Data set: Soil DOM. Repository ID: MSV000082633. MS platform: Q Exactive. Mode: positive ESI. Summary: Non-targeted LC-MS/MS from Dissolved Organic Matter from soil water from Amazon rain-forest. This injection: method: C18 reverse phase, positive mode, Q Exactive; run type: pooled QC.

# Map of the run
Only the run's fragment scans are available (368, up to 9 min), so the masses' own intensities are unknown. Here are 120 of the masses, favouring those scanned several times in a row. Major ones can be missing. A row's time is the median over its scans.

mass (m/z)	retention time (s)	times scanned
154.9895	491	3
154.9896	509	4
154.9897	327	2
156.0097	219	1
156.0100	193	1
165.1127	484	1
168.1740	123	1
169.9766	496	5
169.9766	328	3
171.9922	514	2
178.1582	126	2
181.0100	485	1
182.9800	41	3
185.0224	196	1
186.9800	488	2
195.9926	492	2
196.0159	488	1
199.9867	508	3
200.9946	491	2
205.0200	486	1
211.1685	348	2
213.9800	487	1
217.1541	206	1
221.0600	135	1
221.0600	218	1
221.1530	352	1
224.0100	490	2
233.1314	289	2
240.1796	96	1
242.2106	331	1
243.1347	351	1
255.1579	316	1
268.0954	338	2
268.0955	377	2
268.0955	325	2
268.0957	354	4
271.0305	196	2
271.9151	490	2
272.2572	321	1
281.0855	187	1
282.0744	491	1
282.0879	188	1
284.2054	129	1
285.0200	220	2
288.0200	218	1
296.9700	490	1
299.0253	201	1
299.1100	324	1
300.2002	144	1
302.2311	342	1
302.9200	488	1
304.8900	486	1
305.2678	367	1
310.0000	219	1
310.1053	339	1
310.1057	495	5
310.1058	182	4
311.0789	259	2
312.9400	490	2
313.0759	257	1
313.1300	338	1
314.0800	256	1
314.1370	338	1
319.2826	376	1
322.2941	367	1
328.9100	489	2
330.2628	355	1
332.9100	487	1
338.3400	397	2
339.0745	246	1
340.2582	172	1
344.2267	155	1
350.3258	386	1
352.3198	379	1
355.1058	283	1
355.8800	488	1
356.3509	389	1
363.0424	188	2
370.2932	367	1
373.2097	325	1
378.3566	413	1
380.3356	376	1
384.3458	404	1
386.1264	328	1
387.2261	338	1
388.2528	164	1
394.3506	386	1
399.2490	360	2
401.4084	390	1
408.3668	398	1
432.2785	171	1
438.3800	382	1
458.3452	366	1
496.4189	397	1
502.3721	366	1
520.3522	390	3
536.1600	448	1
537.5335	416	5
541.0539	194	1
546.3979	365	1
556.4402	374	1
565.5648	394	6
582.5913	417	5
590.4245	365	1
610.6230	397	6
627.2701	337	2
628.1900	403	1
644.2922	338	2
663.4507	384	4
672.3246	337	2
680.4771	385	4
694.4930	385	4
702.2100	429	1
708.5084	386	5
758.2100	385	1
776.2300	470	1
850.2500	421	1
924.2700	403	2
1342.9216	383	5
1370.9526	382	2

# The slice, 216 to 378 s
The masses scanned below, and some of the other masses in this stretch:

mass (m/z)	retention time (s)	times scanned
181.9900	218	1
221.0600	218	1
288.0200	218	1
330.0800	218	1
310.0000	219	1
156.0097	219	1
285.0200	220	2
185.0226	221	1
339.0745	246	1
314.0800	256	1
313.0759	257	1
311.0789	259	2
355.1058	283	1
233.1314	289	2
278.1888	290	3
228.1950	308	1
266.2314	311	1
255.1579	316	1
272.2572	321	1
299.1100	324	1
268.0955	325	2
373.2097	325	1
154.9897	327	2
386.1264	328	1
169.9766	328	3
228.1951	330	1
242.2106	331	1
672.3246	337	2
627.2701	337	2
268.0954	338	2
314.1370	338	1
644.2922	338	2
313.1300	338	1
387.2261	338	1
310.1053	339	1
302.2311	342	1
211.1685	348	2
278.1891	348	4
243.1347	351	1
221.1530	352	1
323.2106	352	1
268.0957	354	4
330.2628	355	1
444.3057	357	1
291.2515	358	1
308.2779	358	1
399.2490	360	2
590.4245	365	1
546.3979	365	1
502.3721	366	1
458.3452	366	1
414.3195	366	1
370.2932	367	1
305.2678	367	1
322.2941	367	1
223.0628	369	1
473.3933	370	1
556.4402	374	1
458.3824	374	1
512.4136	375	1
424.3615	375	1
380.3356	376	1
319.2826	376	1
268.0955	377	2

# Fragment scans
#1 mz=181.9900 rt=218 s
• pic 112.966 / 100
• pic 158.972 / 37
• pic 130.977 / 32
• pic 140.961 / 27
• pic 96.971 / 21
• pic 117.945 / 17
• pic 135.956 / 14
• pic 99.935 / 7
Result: Reads as inorganic or metal-containing ion. Estimated probability 0.80.

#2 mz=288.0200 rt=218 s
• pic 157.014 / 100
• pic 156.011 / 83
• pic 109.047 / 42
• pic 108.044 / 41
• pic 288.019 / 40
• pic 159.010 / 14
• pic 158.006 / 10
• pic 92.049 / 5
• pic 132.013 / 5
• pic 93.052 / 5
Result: [M+H]+ of C10H10ClN3O3S; a weak lead is Cc1onc(NS(=O)(=O)c2ccc(N)cc2)c1Cl or something close to it. Estimated probability 0.52.
Ranked candidates for C10H10ClN3O3S [M+H]+: Cc1onc(NS(=O)(=O)c2ccc(N)cc2)c1Cl 0.42 | none of these 0.58
Annotated peaks: 92.049 = C6H6N+ | 108.044 = C6H6NO+ | 156.011 = C6H6NO2S+ | 159.010 = C6H7O3S+ | 288.019 = C10H11ClN3O3S+ precursor

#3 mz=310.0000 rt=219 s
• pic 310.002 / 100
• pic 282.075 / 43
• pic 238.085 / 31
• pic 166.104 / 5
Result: Appears at about the same time as scan 2, and the two masses fit one molecule, C10H10ClN3O3S, as [M+H]+ there and [M+Na]+ here. The ion is then C10H10ClN3NaO3S+.

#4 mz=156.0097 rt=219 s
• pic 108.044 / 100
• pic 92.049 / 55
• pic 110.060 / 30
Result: Sulfanilic acid, Nc1ccc(S(=O)(=O)O)cc1 or a close isomer (C6H7NO3S, [M+H-H2O]+). Estimated probability 0.90.
Ranked candidates for C6H7NO3S [M+H-H2O]+: Sulfanilic acid, Nc1ccc(S(=O)(=O)O)cc1 0.48 | none of these 0.52
Annotated peaks: 92.049 = C6H6N+ | 108.044 = C6H6NO+

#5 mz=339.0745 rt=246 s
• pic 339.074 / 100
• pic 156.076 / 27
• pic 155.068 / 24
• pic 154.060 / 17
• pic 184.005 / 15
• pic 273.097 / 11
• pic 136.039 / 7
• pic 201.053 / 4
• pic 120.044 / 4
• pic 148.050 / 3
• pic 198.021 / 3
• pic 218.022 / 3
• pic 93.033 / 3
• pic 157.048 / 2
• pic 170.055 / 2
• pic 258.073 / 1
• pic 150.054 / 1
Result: [M+H]+ of C13H14N4O5S; a weak lead is COc1cc(NS(=O)(=O)c2ccc(NC=O)cc2)nc(OC)n1 or something close to it. Estimated probability 0.52. Likely class: Benzene and substituted derivatives.
Ranked candidates for C13H14N4O5S [M+H]+: COc1cc(NS(=O)(=O)c2ccc(NC=O)cc2)nc(OC)n1 0.31 | COc1cc(OC)nc(NS(=O)(=O)c2ccc(NC=O)cc2)n1 (in silico) 0.06 | none of these 0.63
Annotated peaks: 93.033 = C6H5O+ | 120.044 = C7H6NO+ | 136.039 = C7H6NO2+ | 148.050 = C7H6N3O+ | 150.054 = C8H8NO2+ | 154.060 = C6H8N3O2+ | 155.068 = C6H9N3O2+• | 156.076 = C6H10N3O2+ | 170.055 = C6H8N3O3+ | 184.005 = C7H6NO3S+ | 198.021 = C8H8NO3S+ | 218.022 = C6H8N3O4S+ | 273.097 = C13H13N4O3+ | 339.074 = C13H15N4O5S+ precursor

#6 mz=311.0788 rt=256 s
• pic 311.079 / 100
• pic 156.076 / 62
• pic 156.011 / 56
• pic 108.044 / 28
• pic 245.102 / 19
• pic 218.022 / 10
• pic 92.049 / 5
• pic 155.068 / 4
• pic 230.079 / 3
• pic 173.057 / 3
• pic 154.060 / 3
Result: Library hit: Sulfadimethoxine; C12H14N4O4S; [M+H]+; COc1cc(NS(=O)(=O)c2ccc(N)cc2)nc(OC)n1.
Annotated peaks: 92.049 = C6H6N+ | 108.044 = C6H6NO+ | 154.060 = C6H8N3O2+ | 156.011 = C6H6NO2S+ | 156.076 = C6H10N3O2+ | 218.022 = C6H8N3O4S+ | 245.102 = C12H13N4O2+ | 311.079 = C12H15N4O4S+ precursor

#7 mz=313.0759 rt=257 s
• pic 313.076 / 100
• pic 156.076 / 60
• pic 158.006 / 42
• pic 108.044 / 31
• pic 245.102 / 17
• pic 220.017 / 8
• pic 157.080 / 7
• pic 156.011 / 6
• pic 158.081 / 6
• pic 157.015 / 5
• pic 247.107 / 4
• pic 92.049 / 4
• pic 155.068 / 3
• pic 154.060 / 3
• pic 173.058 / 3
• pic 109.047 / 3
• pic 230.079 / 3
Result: [M+H]+ of C12H14N4O4S; a weak lead is Sulfadimethoxine, COc1cc(NS(=O)(=O)c2ccc(N)cc2)nc(OC)n1 or something close to it. What was isolated is the M+2 isotope of that ion. Estimated probability 0.59.

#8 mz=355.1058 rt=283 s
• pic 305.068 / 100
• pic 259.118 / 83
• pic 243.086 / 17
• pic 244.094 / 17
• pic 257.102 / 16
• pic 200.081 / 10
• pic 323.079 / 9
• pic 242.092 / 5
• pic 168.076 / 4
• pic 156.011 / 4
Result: Ion C14H19N4O5S+, likely [M+H]+ of C14H18N4O5S; structure open. Estimated probability 0.96.
Annotated peaks: 156.011 = C6H6NO2S+ | 168.076 = C7H10N3O2+ | 200.081 = C11H10N3O+ | 242.092 = C13H12N3O2+ | 243.086 = C12H11N4O2+ | 244.094 = C12H12N4O2+• | 257.102 = C13H13N4O2+ | 259.118 = C13H15N4O2+ | 305.068 = C13H13N4O3S+ | 323.079 = C13H15N4O4S+

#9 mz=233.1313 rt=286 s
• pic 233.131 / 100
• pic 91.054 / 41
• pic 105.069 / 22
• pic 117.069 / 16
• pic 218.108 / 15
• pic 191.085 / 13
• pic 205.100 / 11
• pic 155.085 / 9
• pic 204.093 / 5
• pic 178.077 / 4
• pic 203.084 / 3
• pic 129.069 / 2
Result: Ion formula C18H17+; adduct and structure open. Estimated probability 1.00.
Annotated peaks: 91.054 = C7H7+ | 105.069 = C8H9+ | 117.069 = C9H9+ | 129.069 = C10H9+ | 155.085 = C12H11+ | 191.085 = C15H11+ | 203.084 = C16H11+ | 204.093 = C16H12+• | 205.100 = C16H13+ | 218.108 = C17H14+• | 233.131 = C18H17+ precursor

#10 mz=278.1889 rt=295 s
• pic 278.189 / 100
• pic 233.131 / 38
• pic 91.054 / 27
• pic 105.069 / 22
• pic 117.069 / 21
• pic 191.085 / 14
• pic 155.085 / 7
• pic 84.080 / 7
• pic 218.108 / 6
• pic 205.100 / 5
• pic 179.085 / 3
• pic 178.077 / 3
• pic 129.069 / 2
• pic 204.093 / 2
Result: [M+H]+ of Amitriptyline (C20H23N); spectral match. CN(C)CCC=C1c2ccccc2CCc2ccccc21.
Annotated peaks: 84.080 = C5H10N+ | 91.054 = C7H7+ benzyl/tropylium | 105.069 = C8H9+ | 117.069 = C9H9+ | 129.069 = C10H9+ | 155.085 = C12H11+ | 179.085 = C14H11+ | 191.085 = C15H11+ | 205.100 = C16H13+ | 218.108 = C17H14+• | 233.131 = C18H17+ | 278.189 = C20H24N+ precursor

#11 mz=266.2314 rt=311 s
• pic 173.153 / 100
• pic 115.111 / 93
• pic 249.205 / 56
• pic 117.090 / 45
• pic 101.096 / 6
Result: Likely Tri(propylene glycol) butyl ether, CCCCOCC(C)OCC(C)OCC(C)O (C13H28O4, [M+NH4]+). Estimated probability 0.71. Likely class: Organooxygen compounds.
Ranked candidates for C13H28O4 [M+NH4]+: Tri(propylene glycol) butyl ether, CCCCOCC(C)OCC(C)OCC(C)O 0.71 | 3-[3-(3-butoxypropoxy)propoxy]propan-1-ol, CCCCOCCCOCCCOCCCO 0.08 | none of these 0.21
Annotated peaks: 101.096 = C6H13O+ | 115.111 = C7H15O+ | 117.090 = C6H13O2+ | 173.153 = C10H21O2+ | 249.205 = C13H29O4+

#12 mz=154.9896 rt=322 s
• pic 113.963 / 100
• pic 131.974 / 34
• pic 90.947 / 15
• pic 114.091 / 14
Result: Reads as inorganic or metal-containing ion. Estimated probability 0.65.

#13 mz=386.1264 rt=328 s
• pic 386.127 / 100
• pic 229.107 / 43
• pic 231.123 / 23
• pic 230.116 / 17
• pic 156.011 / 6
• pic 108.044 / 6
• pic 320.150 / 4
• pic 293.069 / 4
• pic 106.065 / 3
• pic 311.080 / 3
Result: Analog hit: Sulfapyrazole | Cc1cc(NS(=O)(=O)c2ccc(N)cc2)n(-c2ccccc2)n1 | [M+H]+ | delta +57.0215 | +C2H3NO. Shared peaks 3, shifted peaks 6. That gives C18H19N5O3S ([M+H]+). The scaffold is a hypothesis.
Annotated peaks: 106.065 = C7H8N+ | 108.044 = C6H6NO+ | 156.011 = C6H6NO2S+ | 229.107 = C12H13N4O+ | 230.116 = C14H16NO2+ | 231.123 = C12H15N4O+ | 293.069 = C12H13N4O3S+ | 386.127 = C18H20N5O3S+ precursor

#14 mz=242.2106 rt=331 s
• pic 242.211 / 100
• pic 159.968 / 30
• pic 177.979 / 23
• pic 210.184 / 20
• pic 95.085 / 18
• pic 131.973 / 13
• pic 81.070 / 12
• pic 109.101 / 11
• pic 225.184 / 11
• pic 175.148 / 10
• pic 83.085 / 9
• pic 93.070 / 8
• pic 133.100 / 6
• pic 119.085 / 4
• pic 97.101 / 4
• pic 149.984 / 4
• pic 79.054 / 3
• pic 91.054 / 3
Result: Ion C14H28NO2+, likely [M+H]+ of C14H27NO2; structure open. Estimated probability 0.82.
Ranked candidates for C14H27NO2 [M+H]+: methyl (Z)-13-aminotridec-8-enoate, COC(=O)CCCCCCC=CCCCCN 0.44 | methyl 2-[1-(aminomethyl)-4-tert-butylcyclohexyl]acetate, COC(=O)CC1(CN)CCC(C(C)(C)C)CC1 0.05 | none of these 0.51
Annotated peaks: 79.054 = C6H7+ | 81.070 = C6H9+ | 83.085 = C6H11+ | 91.054 = C7H7+ | 93.070 = C7H9+ | 95.085 = C7H11+ | 97.101 = C7H13+ | 109.101 = C8H13+ | 119.085 = C9H11+ | 133.100 = C10H13+ | 175.148 = C13H19+ | 210.184 = C13H24NO+ | 225.184 = C14H25O2+ | 242.211 = C14H28NO2+ precursor

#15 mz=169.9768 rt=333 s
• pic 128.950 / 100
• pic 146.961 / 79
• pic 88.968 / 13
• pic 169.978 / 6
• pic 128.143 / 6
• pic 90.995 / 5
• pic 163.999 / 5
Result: Reads as inorganic or metal-containing ion. Estimated probability 0.80.

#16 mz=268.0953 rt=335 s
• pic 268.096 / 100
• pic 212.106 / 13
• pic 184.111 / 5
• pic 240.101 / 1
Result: Ion formula C16H14NO3+; adduct and structure open. Estimated probability 1.00.
Annotated peaks: 184.111 = C13H14N+ | 212.106 = C14H14NO+ | 240.101 = C15H14NO2+ | 268.096 = C16H14NO3+ precursor

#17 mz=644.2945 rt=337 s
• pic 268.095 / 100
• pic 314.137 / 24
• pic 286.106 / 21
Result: Tentatively Coumarin 314, CCOC(=O)c1cc2cc3c4c(c2oc1=O)CCCN4CCC3 (C18H19NO4, [2M+NH4]+). This ion alone may not settle the call. Estimated probability 0.68.
Annotated peaks: 268.095 = C16H14NO3+ | 286.106 = C16H16NO4+ | 314.137 = C18H20NO4+

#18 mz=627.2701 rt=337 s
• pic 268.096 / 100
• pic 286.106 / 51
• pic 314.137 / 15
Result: Comes out with scan 17, and the two masses fit one molecule, C18H19NO4, as [2M+NH4]+ there and [2M+H]+ here. So this ion is probably C36H39N2O8+.
Annotated peaks: 268.096 = C16H14NO3+ | 286.106 = C16H16NO4+ | 314.137 = C18H20NO4+

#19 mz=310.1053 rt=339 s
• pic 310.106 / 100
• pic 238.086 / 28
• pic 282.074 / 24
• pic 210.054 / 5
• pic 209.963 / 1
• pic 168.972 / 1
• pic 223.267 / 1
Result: Ion formula probably C18H16NO4+. Estimated probability 0.58.
Annotated peaks: 210.054 = C13H8NO2+ | 238.086 = C15H12NO2+ | 282.074 = C16H12NO4+ | 310.106 = C18H16NO4+ precursor

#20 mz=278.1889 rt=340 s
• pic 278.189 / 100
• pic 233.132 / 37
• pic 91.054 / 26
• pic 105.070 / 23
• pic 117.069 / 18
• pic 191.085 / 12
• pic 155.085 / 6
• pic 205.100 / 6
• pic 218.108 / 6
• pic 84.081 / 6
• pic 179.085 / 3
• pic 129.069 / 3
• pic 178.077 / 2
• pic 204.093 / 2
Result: C20H23N, seen as [M+H]+. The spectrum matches Amitriptyline, CN(C)CCC=C1c2ccccc2CCc2ccccc21 (MSI level 2).
Annotated peaks: 84.081 = C5H10N+ | 91.054 = C7H7+ benzyl/tropylium | 105.070 = C8H9+ | 117.069 = C9H9+ | 129.069 = C10H9+ | 155.085 = C12H11+ | 179.085 = C14H11+ | 191.085 = C15H11+ | 205.100 = C16H13+ | 218.108 = C17H14+• | 233.132 = C18H17+ | 278.189 = C20H24N+ precursor

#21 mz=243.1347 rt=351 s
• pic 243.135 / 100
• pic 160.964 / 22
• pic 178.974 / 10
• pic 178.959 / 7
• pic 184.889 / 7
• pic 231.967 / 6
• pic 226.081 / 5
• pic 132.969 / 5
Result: Ion formula C14H20NaO2+; adduct and structure open. This ion alone may not settle the call.

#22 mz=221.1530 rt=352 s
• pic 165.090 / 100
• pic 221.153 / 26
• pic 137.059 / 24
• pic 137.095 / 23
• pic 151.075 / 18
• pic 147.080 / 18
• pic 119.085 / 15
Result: [M+H]+ of C14H20O2; a weak lead is 2,6-Di-tert-butyl-1,4-benzoquinone, CC(C)(C)C1=CC(=O)C=C(C(C)(C)C)C1=O or something close to it. Estimated probability 0.54.
Ranked candidates for C14H20O2 [M+H]+: 2,6-Di-tert-butyl-1,4-benzoquinone, CC(C)(C)C1=CC(=O)C=C(C(C)(C)C)C1=O 0.32 | CC(C)(C)C1=CC(=O)C(C(C)(C)C)=CC1=O 0.07 | 2,2,5,7,8-Pentamethyl-6-chromanol, Cc1c(C)c2c(c(C)c1O)CCC(C)(C)O2 0.06 | 2,6-di(butan-2-yl)cyclohexa-2,5-diene-1,4-dione, CCC(C)C1=CC(=O)C=C(C(C)CC)C1=O 0.04 | none of these 0.51
Annotated peaks: 119.085 = C9H11+ | 137.059 = C8H9O2+ | 137.095 = C9H13O+ | 147.080 = C10H11O+ | 151.075 = C9H11O2+ | 165.090 = C10H13O2+ | 221.153 = C14H21O2+ precursor

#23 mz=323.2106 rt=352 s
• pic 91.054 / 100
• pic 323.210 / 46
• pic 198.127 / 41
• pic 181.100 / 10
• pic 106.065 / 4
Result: Ion C21H27N2O+, likely [M+H]+ of C21H26N2O; structure open. Estimated probability 0.99.
Ranked candidates for C21H26N2O [M+H]+: 3-Cyclohexyl-1,1-dibenzylurea, O=C(NC1CCCCC1)N(Cc1ccccc1)Cc1ccccc1 0.35 | none of these 0.65
Annotated peaks: 91.054 = C7H7+ | 106.065 = C7H8N+ | 181.100 = C14H13+ | 198.127 = C14H16N+ | 323.210 = C21H27N2O+ precursor

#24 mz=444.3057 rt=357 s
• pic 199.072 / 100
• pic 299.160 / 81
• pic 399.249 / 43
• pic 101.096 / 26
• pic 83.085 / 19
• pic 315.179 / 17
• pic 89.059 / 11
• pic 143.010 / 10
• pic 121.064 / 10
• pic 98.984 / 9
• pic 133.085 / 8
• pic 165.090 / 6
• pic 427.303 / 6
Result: Ion C20H47NO7P+, likely [M+NH4]+ of C20H43O7P; structure open. Estimated probability 0.83.
Ranked candidates for C20H43O7P [M+NH4]+: CCCCCCOCCOP(=O)(OCCOCCCC)OCCOCCCC (in silico) 0.10 | none of these 0.90
Annotated peaks: 83.085 = C6H11+ | 89.059 = C4H9O2+ | 98.984 = H4O4P+ | 101.096 = C6H13O+ | 121.064 = C8H9O+ | 133.085 = C6H13O3+ | 143.010 = C2H8O5P+ | 165.090 = C10H13O2+ | 199.072 = C6H16O5P+ | 299.160 = C12H28O6P+ | 399.249 = C18H40O7P+

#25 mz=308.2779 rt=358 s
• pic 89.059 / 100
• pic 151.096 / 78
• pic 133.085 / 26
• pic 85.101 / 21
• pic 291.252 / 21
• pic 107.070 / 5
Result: [M+NH4]+ of C16H34O4; a weak lead is 2-[2-(2-decoxyethoxy)ethoxy]ethanol, CCCCCCCCCCOCCOCCOCCO or something close to it. Estimated probability 0.52.
Ranked candidates for C16H34O4 [M+NH4]+: 2-[2-(2-decoxyethoxy)ethoxy]ethanol, CCCCCCCCCCOCCOCCOCCO 0.34 | 2-[2-[2-(8-methylnonoxy)ethoxy]ethoxy]ethanol, CC(C)CCCCCCCOCCOCCOCCO 0.11 | none of these 0.55
Annotated peaks: 85.101 = C6H13+ | 107.070 = C4H11O3+ | 151.096 = C6H15O4+ | 291.252 = C16H35O4+

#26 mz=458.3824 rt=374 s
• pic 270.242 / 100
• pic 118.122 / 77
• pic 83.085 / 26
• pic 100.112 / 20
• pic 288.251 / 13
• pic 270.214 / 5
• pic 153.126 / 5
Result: Ion C26H52NO5+, likely [M+H]+ of C26H51NO5; structure open. Estimated probability 0.99.
Annotated peaks: 83.085 = C6H11+ | 100.112 = C6H14N+ | 118.122 = C6H16NO+ | 153.126 = C10H17O+ | 270.242 = C16H32NO2+ | 288.251 = C16H34NO3+

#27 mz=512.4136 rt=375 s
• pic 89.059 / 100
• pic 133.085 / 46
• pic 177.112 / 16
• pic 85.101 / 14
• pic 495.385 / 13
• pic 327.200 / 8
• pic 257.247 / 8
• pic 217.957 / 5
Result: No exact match. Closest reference: Polidocanol, CCCCCCCCCCCCOCCOCCOCCOCCOCCOCCOCCOCCOCCO ([M+NH4]+ 600.4681), shifted by -88.0524 (-C4H8O2). 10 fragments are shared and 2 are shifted. So [M+NH4]+ of C26H54O8. The scaffold is a hypothesis.
Annotated peaks: 85.101 = C6H13+ | 89.059 = C4H9O2+ | 133.085 = C6H13O3+ | 177.112 = C8H17O4+ | 257.247 = C16H33O2+ | 327.200 = C14H31O8+ | 495.385 = C26H55O8+

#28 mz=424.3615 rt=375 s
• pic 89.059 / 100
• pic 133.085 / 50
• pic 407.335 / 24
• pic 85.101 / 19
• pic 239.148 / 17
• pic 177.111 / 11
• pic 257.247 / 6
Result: Laureth-5, CCCCCCCCCCCCOCCOCCOCCOCCOCCO or a close isomer (C22H46O6, [M+NH4]+). Estimated probability 0.95.
Ranked candidates for C22H46O6 [M+NH4]+: Laureth-5, CCCCCCCCCCCCOCCOCCOCCOCCOCCO 0.41 | none of these 0.59
Annotated peaks: 85.101 = C6H13+ | 239.148 = C10H23O6+ | 407.335 = C22H47O6+

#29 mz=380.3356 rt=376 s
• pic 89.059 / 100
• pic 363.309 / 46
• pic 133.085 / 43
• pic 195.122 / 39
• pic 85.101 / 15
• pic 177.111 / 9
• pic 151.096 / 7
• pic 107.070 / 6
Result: 3,6,9,12-Tetraoxatetracosan-1-ol, CCCCCCCCCCCCOCCOCCOCCOCCO or a close isomer (C20H42O5, [M+NH4]+). Estimated probability 0.90.
Ranked candidates for C20H42O5 [M+NH4]+: 3,6,9,12-Tetraoxatetracosan-1-ol, CCCCCCCCCCCCOCCOCCOCCOCCO 0.41 | 2-[2-[2-[2-(3-methylundecoxy)ethoxy]ethoxy]ethoxy]ethanol, CCCCCCCCC(C)CCOCCOCCOCCOCCO 0.06 | none of these 0.53
Annotated peaks: 85.101 = C6H13+ | 107.070 = C4H11O3+ | 151.096 = C6H15O4+ | 195.122 = C8H19O5+ | 363.309 = C20H43O5+

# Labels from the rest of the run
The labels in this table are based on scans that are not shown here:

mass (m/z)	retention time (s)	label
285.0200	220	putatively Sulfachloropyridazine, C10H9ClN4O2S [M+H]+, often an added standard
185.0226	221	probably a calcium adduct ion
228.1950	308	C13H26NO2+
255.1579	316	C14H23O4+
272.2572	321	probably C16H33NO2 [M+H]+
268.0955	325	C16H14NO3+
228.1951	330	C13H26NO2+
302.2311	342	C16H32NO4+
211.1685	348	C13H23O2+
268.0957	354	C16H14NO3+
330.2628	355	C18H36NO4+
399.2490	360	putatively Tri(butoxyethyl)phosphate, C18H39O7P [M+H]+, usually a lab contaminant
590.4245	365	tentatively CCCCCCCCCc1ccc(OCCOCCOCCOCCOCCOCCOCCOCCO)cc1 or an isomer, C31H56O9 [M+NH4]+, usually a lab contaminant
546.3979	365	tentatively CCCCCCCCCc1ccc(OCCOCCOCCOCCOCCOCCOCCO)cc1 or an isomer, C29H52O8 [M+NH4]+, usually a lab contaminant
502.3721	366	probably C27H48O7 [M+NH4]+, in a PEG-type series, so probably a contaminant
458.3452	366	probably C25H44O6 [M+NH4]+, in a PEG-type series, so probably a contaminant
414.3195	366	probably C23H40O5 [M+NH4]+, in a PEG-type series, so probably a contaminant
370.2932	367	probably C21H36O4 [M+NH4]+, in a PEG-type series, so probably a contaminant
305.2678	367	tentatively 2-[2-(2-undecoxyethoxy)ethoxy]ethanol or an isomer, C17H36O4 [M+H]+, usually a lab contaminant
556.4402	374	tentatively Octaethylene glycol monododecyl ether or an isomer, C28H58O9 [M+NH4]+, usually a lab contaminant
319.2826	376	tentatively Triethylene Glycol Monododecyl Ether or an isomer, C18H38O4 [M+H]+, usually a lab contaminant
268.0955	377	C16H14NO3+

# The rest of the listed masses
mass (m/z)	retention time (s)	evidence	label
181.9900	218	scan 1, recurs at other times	probably an inorganic or metal-containing ion (perhaps background, or a peak's tail)
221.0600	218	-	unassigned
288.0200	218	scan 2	tentatively Cc1onc(NS(=O)(=O)c2ccc(N)cc2)c1Cl or an isomer, C10H10ClN3O3S [M+H]+, often an added standard
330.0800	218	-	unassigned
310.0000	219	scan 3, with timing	probably [M+Na]+ of the molecule that gives 288.0200 (tentatively Cc1onc(NS(=O)(=O)c2ccc(N)cc2)c1Cl or an isomer), often an added standard
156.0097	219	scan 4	Sulfanilic acid or an isomer, C6H7NO3S [M+H-H2O]+, usually a lab contaminant
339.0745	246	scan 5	tentatively COc1cc(NS(=O)(=O)c2ccc(NC=O)cc2)nc(OC)n1 or an isomer, C13H14N4O5S [M+H]+
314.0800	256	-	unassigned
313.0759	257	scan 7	perhaps an isotope peak of C12H15N4O4S+
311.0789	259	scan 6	putatively Sulfadimethoxine, C12H14N4O4S [M+H]+, often an added standard
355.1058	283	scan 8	probably C14H18N4O5S [M+H]+
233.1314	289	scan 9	C18H17+
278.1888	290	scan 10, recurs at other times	putatively Amitriptyline, C20H23N [M+H]+ (perhaps background, or a peak's tail)
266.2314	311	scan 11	likely Tri(propylene glycol) butyl ether, C13H28O4 [M+NH4]+, usually a lab contaminant
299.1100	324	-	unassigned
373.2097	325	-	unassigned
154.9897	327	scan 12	probably an inorganic or metal-containing ion
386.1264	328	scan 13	probably C18H19N5O3S [M+H]+
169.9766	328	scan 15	probably an inorganic or metal-containing ion
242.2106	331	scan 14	probably C14H27NO2 [M+H]+
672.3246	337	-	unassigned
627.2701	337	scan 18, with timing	probably [2M+H]+ of the molecule that gives 644.2922 (tentatively Coumarin 314), usually a lab contaminant
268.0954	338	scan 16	C16H14NO3+
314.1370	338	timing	probably [M+H]+ of the molecule that gives 644.2922 (tentatively Coumarin 314), usually a lab contaminant
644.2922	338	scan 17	tentatively Coumarin 314, C18H19NO4 [2M+NH4]+, usually a lab contaminant
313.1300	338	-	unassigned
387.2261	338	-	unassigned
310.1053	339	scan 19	tentatively C18H16NO4+
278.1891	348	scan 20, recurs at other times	putatively Amitriptyline, C20H23N [M+H]+ (perhaps background, or a peak's tail)
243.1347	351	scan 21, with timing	probably [M+Na]+ of the molecule that gives 221.1530 (tentatively 2,6-Di-tert-butyl-1,4-benzoquinone or an isomer), usually a lab contaminant
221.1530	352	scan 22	tentatively 2,6-Di-tert-butyl-1,4-benzoquinone or an isomer, C14H20O2 [M+H]+, usually a lab contaminant
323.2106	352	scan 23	probably C21H26N2O [M+H]+
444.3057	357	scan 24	probably C20H43O7P [M+NH4]+
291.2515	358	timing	probably [M+H]+ of the molecule that gives 308.2779 (tentatively 2-[2-(2-decoxyethoxy)ethoxy]ethanol or an isomer), usually a lab contaminant
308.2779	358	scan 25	tentatively 2-[2-(2-decoxyethoxy)ethoxy]ethanol or an isomer, C16H34O4 [M+NH4]+, usually a lab contaminant
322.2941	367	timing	probably [M+NH4]+ of the molecule that gives 305.2678 (tentatively 2-[2-(2-undecoxyethoxy)ethoxy]ethanol or an isomer), usually a lab contaminant
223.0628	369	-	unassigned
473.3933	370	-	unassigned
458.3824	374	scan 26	probably C26H51NO5 [M+H]+
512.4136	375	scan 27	probably C26H54O8 [M+NH4]+, in a PEG-type series, so probably a contaminant
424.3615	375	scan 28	Laureth-5 or an isomer, C22H46O6 [M+NH4]+, usually a lab contaminant
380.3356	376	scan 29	3,6,9,12-Tetraoxatetracosan-1-ol or an isomer, C20H42O5 [M+NH4]+, usually a lab contaminant

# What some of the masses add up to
- At 218 s, 2 masses probably come from one molecule, tentatively Cc1onc(NS(=O)(=O)c2ccc(N)cc2)c1Cl or an isomer (C10H10ClN3O3S), often an added standard: 288.0200 [M+H]+ and 310.0000 [M+Na]+.
- At 338 s, 3 masses probably come from one molecule, tentatively Coumarin 314 (C18H19NO4), usually a lab contaminant: 644.2922 [2M+NH4]+, 314.1370 [M+H]+ and 627.2701 [2M+H]+.
- At 352 s, 2 masses probably come from one molecule, tentatively 2,6-Di-tert-butyl-1,4-benzoquinone or an isomer (C14H20O2), usually a lab contaminant: 221.1530 [M+H]+ and 243.1347 [M+Na]+.
- At 358 s, 2 masses probably come from one molecule, tentatively 2-[2-(2-decoxyethoxy)ethoxy]ethanol or an isomer (C16H34O4), usually a lab contaminant: 308.2779 [M+NH4]+ and 291.2515 [M+H]+.
- At 367 s, 2 masses probably come from one molecule, tentatively 2-[2-(2-undecoxyethoxy)ethoxy]ethanol or an isomer (C17H36O4), usually a lab contaminant: 305.2678 [M+H]+ and 322.2941 [M+NH4]+.